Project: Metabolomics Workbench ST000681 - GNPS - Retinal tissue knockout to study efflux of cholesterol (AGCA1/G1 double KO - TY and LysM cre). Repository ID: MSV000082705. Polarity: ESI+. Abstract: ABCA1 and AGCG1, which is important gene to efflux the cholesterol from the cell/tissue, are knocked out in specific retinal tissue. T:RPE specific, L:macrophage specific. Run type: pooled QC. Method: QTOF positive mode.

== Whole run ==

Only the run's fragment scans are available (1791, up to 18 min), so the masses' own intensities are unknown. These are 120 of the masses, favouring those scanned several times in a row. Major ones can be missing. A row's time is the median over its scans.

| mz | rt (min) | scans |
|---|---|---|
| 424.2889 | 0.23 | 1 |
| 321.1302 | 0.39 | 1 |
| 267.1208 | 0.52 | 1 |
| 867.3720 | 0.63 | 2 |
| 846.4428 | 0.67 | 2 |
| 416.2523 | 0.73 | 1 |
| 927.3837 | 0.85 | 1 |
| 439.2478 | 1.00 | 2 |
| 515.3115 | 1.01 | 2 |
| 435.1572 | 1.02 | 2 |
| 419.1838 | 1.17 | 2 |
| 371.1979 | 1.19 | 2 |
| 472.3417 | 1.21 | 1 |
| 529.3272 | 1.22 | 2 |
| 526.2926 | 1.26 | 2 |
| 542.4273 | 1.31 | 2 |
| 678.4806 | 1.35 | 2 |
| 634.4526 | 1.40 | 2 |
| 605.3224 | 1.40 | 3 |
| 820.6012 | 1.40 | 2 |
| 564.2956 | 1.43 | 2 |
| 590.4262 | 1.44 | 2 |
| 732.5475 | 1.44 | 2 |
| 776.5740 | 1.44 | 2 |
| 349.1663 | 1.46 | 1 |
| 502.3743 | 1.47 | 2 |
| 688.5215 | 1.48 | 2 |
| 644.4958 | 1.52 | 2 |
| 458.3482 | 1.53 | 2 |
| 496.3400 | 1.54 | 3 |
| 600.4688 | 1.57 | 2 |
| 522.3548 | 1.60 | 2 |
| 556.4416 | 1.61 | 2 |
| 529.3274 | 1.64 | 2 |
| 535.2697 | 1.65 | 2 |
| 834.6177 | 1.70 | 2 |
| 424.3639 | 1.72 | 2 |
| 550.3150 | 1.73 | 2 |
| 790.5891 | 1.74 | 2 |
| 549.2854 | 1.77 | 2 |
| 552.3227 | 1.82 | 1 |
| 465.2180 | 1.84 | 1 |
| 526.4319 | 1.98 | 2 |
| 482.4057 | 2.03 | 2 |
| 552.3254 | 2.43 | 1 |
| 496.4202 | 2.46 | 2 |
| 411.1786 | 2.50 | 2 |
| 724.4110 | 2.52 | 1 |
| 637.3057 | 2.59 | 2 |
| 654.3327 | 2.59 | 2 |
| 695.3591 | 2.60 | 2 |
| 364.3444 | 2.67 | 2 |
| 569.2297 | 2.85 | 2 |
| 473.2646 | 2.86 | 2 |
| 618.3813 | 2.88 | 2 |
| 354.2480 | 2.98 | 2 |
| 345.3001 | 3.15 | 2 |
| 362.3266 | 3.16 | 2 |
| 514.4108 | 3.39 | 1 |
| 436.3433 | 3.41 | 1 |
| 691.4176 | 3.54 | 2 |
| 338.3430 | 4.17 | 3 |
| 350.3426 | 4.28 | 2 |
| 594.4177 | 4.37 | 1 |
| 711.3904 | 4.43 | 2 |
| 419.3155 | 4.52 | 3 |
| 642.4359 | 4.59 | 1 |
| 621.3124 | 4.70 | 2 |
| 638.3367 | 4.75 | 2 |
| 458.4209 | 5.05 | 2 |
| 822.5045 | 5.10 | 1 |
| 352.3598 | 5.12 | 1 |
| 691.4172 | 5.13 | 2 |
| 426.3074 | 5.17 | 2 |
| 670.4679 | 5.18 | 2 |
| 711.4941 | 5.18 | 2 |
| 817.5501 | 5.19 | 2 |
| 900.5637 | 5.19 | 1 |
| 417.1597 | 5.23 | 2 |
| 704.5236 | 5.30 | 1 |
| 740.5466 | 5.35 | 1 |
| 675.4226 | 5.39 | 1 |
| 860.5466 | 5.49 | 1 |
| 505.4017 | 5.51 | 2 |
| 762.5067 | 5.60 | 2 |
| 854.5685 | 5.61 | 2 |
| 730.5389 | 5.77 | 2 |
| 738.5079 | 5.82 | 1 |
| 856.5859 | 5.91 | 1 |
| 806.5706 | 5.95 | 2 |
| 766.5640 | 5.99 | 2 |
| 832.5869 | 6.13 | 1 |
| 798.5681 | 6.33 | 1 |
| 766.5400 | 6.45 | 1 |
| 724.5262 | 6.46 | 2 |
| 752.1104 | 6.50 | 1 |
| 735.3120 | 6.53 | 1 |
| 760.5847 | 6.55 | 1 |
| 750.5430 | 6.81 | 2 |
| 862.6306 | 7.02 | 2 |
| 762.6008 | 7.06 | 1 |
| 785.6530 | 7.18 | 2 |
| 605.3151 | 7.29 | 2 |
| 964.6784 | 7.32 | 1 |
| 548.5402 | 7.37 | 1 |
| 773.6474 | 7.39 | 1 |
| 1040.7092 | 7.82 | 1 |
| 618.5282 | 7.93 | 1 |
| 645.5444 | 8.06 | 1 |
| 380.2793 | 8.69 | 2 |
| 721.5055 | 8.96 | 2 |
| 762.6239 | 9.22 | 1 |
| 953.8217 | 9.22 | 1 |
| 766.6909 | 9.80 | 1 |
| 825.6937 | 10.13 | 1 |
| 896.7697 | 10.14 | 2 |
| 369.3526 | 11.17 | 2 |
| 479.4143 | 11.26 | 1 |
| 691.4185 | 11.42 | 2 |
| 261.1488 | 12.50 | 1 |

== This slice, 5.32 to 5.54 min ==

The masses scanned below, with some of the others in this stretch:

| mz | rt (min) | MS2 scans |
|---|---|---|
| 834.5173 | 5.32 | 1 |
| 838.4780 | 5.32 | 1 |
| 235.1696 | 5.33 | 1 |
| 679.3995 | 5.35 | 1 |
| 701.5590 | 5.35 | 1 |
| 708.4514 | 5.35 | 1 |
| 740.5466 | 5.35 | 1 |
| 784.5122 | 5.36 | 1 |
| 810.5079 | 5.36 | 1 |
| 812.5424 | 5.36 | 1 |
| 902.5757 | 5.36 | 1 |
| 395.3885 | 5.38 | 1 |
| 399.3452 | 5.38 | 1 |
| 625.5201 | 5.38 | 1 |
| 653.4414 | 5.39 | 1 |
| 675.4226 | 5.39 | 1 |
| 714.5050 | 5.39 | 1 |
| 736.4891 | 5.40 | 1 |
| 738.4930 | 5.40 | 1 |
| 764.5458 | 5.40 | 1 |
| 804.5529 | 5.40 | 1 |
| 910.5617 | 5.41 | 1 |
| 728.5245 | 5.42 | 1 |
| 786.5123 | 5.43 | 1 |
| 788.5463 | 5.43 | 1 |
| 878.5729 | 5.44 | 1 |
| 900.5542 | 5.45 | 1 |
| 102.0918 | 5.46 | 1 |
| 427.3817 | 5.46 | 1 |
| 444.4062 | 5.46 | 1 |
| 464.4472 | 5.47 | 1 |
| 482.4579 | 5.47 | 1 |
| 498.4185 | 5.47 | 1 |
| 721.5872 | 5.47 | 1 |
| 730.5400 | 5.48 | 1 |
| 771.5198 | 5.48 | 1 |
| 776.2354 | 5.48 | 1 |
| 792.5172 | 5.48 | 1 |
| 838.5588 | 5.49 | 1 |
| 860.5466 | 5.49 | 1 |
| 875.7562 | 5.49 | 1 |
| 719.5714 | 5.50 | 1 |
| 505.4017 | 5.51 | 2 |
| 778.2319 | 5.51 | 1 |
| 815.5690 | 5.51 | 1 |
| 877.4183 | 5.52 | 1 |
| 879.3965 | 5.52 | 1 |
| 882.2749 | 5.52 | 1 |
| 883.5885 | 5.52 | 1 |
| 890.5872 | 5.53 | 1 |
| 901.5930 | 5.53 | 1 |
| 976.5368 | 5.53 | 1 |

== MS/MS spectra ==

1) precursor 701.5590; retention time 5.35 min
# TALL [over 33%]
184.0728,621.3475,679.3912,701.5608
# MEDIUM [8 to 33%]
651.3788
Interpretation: sphingomyelin; SM 34:2;O2; C39H77N2O6P; [M+H]+.
Peaks: 701.5608 C39H78N2O6P+ (precursor); 184.0728 C5H15NO4P+

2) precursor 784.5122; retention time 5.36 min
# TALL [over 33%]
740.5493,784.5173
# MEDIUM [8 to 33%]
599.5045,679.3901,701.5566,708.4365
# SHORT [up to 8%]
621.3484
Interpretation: Lipid: PS 36:4 (C42H74NO10P, [M+H]+).
Peaks: 784.5173 C42H75NO10P+ (precursor); 599.5045 C39H67O4+ loss of C3H8NO6P

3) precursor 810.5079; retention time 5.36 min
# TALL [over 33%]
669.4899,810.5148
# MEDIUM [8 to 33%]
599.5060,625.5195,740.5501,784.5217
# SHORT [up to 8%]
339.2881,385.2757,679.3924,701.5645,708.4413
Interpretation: Fragments are those of a phosphatidylethanolamine. Mass fits PE 42:11, C47H72NO8P, as [M+H]+.
Peaks: 810.5148 C47H73NO8P+ (precursor); 679.3924 C44H56O4P+; 669.4899 C45H65O4+ loss of C2H8NO4P; 625.5195 C41H69O4+ loss of C6H4NO4P; 339.2881 C21H39O3+

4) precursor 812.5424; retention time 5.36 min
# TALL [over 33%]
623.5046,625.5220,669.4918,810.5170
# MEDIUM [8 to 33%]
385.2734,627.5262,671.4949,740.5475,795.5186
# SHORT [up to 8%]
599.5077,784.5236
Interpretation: [M+NH4]+ of PG 38:6, C44H75O10P (rule-based lipid annotation).
Peaks: 795.5186 C44H76O10P+ loss of NH3; 625.5220 C41H69O4+ loss of C3H10NO6P

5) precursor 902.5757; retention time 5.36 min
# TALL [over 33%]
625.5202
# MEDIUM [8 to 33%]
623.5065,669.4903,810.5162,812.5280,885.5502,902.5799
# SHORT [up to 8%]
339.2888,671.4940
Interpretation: Fragments are those of a phosphatidylinositol. Mass fits PI 38:5, C47H81O13P, as [M+NH4]+.
Peaks: 902.5799 C47H85NO13P+ (precursor); 885.5502 C47H82O13P+ loss of NH3; 810.5162 C40H77NO13P+ loss of C7H8; 339.2888 C21H39O3+

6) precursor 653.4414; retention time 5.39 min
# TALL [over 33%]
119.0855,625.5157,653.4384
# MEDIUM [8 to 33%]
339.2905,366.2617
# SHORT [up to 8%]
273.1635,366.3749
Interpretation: Best ion formula, uncertain: C40H61O7+. This ion alone may not settle the call.

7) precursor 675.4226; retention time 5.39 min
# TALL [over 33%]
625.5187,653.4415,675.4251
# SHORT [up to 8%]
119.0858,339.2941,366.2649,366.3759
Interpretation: Best ion formula, uncertain: C40H60NaO7+. This ion alone may not settle the call. Some main peaks are unassigned, so the spectrum may be mixed.

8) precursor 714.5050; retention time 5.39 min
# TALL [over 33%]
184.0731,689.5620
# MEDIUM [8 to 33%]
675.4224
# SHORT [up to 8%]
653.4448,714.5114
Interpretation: Best ion formula, uncertain: C39H73NO8P+. Some main peaks are unassigned, so the spectrum may be mixed.

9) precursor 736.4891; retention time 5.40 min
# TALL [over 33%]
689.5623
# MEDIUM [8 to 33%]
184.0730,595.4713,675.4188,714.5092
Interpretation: Best ion formula, uncertain: C39H72NNaO8P+. This ion alone may not settle the call. Some main peaks are unassigned, so the spectrum may be mixed.

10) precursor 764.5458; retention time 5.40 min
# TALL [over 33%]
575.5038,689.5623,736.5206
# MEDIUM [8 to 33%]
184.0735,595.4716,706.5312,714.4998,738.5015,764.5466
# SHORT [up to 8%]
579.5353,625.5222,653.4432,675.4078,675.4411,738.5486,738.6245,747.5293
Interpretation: Level 3: PG 34:2 | C40H75O10P | [M+NH4]+.
Peaks: 764.5466 C40H79NO10P+ (precursor); 653.4432 C33H66O10P+ loss of C7H13N; 579.5353 C37H71O4+ loss of C3H8NO6P; 575.5038 C37H67O4+

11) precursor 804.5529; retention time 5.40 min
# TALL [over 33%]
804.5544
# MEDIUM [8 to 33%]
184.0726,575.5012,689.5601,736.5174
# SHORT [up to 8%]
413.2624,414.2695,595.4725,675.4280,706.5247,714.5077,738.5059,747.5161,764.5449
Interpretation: Lipid: PC 38:7 (C46H78NO8P, [M+H]+).
Peaks: 804.5544 C46H79NO8P+ (precursor); 738.5059 C41H73NO8P+ loss of C5H6; 689.5601 C43H78O4P+ loss of C3HNO4; 575.5012 C37H67O4+; 184.0726 C5H15NO4P+

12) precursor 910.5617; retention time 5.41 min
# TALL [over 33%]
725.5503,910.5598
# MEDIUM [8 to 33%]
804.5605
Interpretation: Lipid: PS 46:11 (C52H80NO10P, [M+H]+).

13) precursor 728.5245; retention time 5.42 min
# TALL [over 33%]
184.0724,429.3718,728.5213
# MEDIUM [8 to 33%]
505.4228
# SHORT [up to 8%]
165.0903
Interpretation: phosphatidylcholine; PC 32:3; C40H74NO8P; [M+H]+.
Peaks: 728.5213 C40H75NO8P+ (precursor); 505.4228 C32H57O4+; 429.3718 C29H49O2+; 184.0724 C5H15NO4P+; 165.0903 C10H13O2+

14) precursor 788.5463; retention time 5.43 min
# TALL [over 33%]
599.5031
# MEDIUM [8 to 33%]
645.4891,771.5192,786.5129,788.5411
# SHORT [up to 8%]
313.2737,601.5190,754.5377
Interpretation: Lipid: PG 36:4 (C42H75O10P, [M+NH4]+).
Peaks: 788.5411 C42H79NO10P+ (precursor); 771.5192 C42H76O10P+ loss of NH3; 601.5190 C39H69O4+ loss of C3H10NO6P; 599.5031 C39H67O4+; 313.2737 C19H37O3+

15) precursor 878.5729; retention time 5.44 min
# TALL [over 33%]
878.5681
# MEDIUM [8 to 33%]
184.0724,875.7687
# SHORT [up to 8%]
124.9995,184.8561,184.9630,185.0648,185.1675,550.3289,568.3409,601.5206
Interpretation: phosphatidylcholine; PC 44:12; C52H80NO8P; [M+H]+.
Peaks: 878.5681 C52H81NO8P+ (precursor); 601.5206 C39H69O4+; 550.3289 C30H49NO6P+; 184.0724 C5H15NO4P+; 124.9995 C2H6O4P+

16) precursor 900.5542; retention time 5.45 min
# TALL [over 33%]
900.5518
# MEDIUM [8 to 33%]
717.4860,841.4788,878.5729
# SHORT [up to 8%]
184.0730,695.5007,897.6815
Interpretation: Appears at about the same time as scan 15, and together they fit one molecule, C52H80NO8P, as [M+H]+ there and [M+Na]+ here. Likely the lipid PC 44:12 (C52H80NO8P, [M+Na]+).
Peaks: 900.5518 C52H80NNaO8P+ (precursor); 841.4788 C49H71NaO8P+ loss of C3H9N

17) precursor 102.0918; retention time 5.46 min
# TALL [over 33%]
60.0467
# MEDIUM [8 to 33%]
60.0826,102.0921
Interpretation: Best ion formula, uncertain: C5H12NO+. Some main peaks are unassigned, so the spectrum may be mixed.

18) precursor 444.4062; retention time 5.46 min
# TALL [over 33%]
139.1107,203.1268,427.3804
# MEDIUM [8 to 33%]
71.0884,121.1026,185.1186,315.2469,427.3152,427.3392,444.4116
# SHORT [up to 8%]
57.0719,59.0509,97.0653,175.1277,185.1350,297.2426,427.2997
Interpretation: Best ion formula, uncertain: C26H54NO4+. This ion alone may not settle the call.
Peaks: 427.3804 C26H51O4+ loss of NH3; 203.1268 C10H19O4+; 185.1186 C10H17O3+; 139.1107 C9H15O+; 97.0653 C6H9O+

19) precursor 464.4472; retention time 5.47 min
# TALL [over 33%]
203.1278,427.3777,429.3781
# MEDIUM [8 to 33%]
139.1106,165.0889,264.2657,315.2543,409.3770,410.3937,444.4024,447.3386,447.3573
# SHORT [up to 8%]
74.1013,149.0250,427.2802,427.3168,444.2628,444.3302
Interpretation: Best ion formula, uncertain: C30H58NO2+. This ion alone may not settle the call. Some main peaks are unassigned, so the spectrum may be mixed.

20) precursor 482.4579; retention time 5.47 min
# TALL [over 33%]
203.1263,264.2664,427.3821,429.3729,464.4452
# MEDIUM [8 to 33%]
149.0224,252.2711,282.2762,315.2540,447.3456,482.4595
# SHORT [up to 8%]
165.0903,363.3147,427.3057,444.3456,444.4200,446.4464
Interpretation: Level 3: Cer 18:1;O2/12:0 | C30H59NO3 | [M+H]+.
Peaks: 482.4595 C30H60NO3+ (precursor); 464.4452 C30H58NO2+ loss of H2O; 264.2664 C18H34N+; 165.0903 C10H13O2+

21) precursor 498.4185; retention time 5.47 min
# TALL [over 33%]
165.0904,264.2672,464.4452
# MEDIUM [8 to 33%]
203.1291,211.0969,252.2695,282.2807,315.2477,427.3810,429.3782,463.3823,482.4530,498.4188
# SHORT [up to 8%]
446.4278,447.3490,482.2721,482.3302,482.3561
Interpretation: Best ion formula, uncertain: C29H56NO5+. This scan alone may not settle the call.
Peaks: 498.4188 C29H56NO5+ (precursor); 282.2807 C18H36NO+; 264.2672 C18H34N+; 252.2695 C17H34N+; 211.0969 C11H15O4+; 203.1291 C10H19O4+; 165.0904 C10H13O2+

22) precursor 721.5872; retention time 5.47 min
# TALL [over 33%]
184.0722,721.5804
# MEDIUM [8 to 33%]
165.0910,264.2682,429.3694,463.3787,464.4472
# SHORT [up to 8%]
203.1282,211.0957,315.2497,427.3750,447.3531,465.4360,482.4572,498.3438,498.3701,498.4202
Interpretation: A weak lead: SM 34:0;O3, C39H81N2O7P, [M+H]+.
Peaks: 721.5804 C39H82N2O7P+ (precursor); 482.4572 C30H60NO3+; 464.4472 C30H58NO2+; 429.3694 C24H49N2O4+; 427.3750 C26H51O4+; 264.2682 C18H34N+; 211.0957 C11H15O4+; 203.1282 C10H19O4+; 184.0722 C5H15NO4P+; 165.0910 C10H13O2+

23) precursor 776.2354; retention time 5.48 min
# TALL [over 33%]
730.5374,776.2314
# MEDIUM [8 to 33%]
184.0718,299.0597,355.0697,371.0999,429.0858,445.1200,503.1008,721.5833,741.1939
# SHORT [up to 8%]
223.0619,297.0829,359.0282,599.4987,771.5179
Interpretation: Reads as siloxane background ion. This scan alone may not settle the call.

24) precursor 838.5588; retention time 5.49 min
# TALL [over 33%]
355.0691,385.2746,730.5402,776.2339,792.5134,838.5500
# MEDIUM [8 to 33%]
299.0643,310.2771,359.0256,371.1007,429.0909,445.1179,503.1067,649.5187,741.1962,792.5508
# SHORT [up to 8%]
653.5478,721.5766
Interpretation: Best ion formula, uncertain: C46H81NO10P+.
Peaks: 838.5500 C46H81NO10P+ (precursor); 792.5508 C45H79NO8P+ loss of CH2O2; 792.5134 C44H75NO9P+ loss of C2H6O; 385.2746 C25H37O3+

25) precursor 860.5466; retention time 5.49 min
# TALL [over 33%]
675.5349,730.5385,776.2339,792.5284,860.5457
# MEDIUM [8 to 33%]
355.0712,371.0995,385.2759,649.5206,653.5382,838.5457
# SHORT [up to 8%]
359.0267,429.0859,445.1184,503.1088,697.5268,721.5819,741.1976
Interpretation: Best ion formula, uncertain: C46H80NNaO10P+. This ion alone may not settle the call.

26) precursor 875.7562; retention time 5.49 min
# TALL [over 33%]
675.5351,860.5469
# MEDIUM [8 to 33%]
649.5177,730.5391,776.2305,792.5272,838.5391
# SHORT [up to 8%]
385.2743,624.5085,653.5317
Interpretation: A weak lead: PC O-42:1, C50H100NO7P, [M+NH4]+. Some main peaks are unassigned, so the spectrum may be mixed.

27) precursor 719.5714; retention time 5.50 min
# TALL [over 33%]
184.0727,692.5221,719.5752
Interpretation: Best ion formula, uncertain: C39H80N2O7P+. This scan alone may not settle the call.

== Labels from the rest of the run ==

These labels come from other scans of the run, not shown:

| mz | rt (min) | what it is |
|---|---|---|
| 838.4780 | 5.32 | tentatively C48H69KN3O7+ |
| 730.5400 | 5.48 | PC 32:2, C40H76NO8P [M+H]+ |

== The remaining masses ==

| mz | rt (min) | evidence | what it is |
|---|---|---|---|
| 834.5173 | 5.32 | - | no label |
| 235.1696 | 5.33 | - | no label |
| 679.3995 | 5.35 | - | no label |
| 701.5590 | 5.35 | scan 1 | SM 34:2;O2, C39H77N2O6P [M+H]+ |
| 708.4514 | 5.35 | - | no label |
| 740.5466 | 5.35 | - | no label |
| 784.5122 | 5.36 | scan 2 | PS 36:4, C42H74NO10P [M+H]+ |
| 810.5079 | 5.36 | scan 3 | PE 42:11, C47H72NO8P [M+H]+ |
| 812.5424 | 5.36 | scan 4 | PG 38:6 or its isomer BMP, C44H75O10P [M+NH4]+ |
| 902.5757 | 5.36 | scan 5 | PI 38:5, C47H81O13P [M+NH4]+ |
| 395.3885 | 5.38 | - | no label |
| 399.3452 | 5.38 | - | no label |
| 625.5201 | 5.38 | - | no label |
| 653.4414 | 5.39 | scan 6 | tentatively C40H61O7+ |
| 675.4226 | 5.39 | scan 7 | tentatively C40H60NaO7+ (the spectrum may be mixed) |
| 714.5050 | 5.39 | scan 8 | tentatively C39H73NO8P+ (the spectrum may be mixed) |
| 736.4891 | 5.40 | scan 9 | tentatively C39H72NNaO8P+ (the spectrum may be mixed) |
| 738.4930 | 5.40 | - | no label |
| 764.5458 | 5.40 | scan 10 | PG 34:2 or its isomer BMP, C40H75O10P [M+NH4]+ |
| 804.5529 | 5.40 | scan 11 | PC 38:7, C46H78NO8P [M+H]+ |
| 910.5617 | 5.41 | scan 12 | PS 46:11, C52H80NO10P [M+H]+ |
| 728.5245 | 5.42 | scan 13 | PC 32:3, C40H74NO8P [M+H]+ |
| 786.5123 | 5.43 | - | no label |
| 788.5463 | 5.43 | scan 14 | PG 36:4 or its isomer BMP, C42H75O10P [M+NH4]+ |
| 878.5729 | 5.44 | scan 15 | PC 44:12, C52H80NO8P [M+H]+ |
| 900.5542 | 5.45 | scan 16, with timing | probably [M+Na]+ of the molecule that gives 878.5729 (PC 44:12) |
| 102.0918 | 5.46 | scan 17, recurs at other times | tentatively C5H12NO+ (the spectrum may be mixed) (perhaps background, or a peak's tail) |
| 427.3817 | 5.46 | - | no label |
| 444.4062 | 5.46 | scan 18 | tentatively C26H54NO4+ |
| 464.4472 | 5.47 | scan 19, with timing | probably [M+H-H2O]+ of the molecule that gives 482.4579 (Cer 18:1;O2/12:0) |
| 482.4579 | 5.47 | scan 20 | Cer 18:1;O2/12:0, C30H59NO3 [M+H]+ |
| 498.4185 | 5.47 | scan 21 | tentatively C29H56NO5+ |
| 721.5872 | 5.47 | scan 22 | tentatively SM 34:0;O3, C39H81N2O7P [M+H]+ |
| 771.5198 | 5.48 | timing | probably [M+H]+ of the molecule that gives 788.5463 (PG 36:4 or its isomer BMP) |
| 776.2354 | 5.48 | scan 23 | probably a siloxane background ion |
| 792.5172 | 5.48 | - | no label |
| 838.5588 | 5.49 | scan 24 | tentatively C46H81NO10P+ |
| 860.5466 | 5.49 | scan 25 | tentatively C46H80NNaO10P+ |
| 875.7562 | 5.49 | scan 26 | tentatively PC O-42:1, C50H100NO7P [M+NH4]+ (the spectrum may be mixed) |
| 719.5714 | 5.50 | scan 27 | tentatively C39H80N2O7P+ |
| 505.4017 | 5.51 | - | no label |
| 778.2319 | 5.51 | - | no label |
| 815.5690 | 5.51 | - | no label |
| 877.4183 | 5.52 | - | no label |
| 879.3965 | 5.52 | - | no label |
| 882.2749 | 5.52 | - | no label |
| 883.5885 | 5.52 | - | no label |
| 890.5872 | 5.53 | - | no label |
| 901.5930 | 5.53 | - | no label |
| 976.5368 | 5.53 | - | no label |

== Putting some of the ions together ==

- At 5.43 min, 2 masses probably come from one molecule, PG 36:4 or its isomer BMP (C42H75O10P): 788.5463 [M+NH4]+ and 771.5198 [M+H]+.
- At 5.44 min, 2 masses probably come from one molecule, PC 44:12 (C52H80NO8P): 878.5729 [M+H]+ and 900.5542 [M+Na]+.
- At 5.47 min, 2 masses probably come from one molecule, Cer 18:1;O2/12:0 (C30H59NO3): 482.4579 [M+H]+ and 464.4472 [M+H-H2O]+.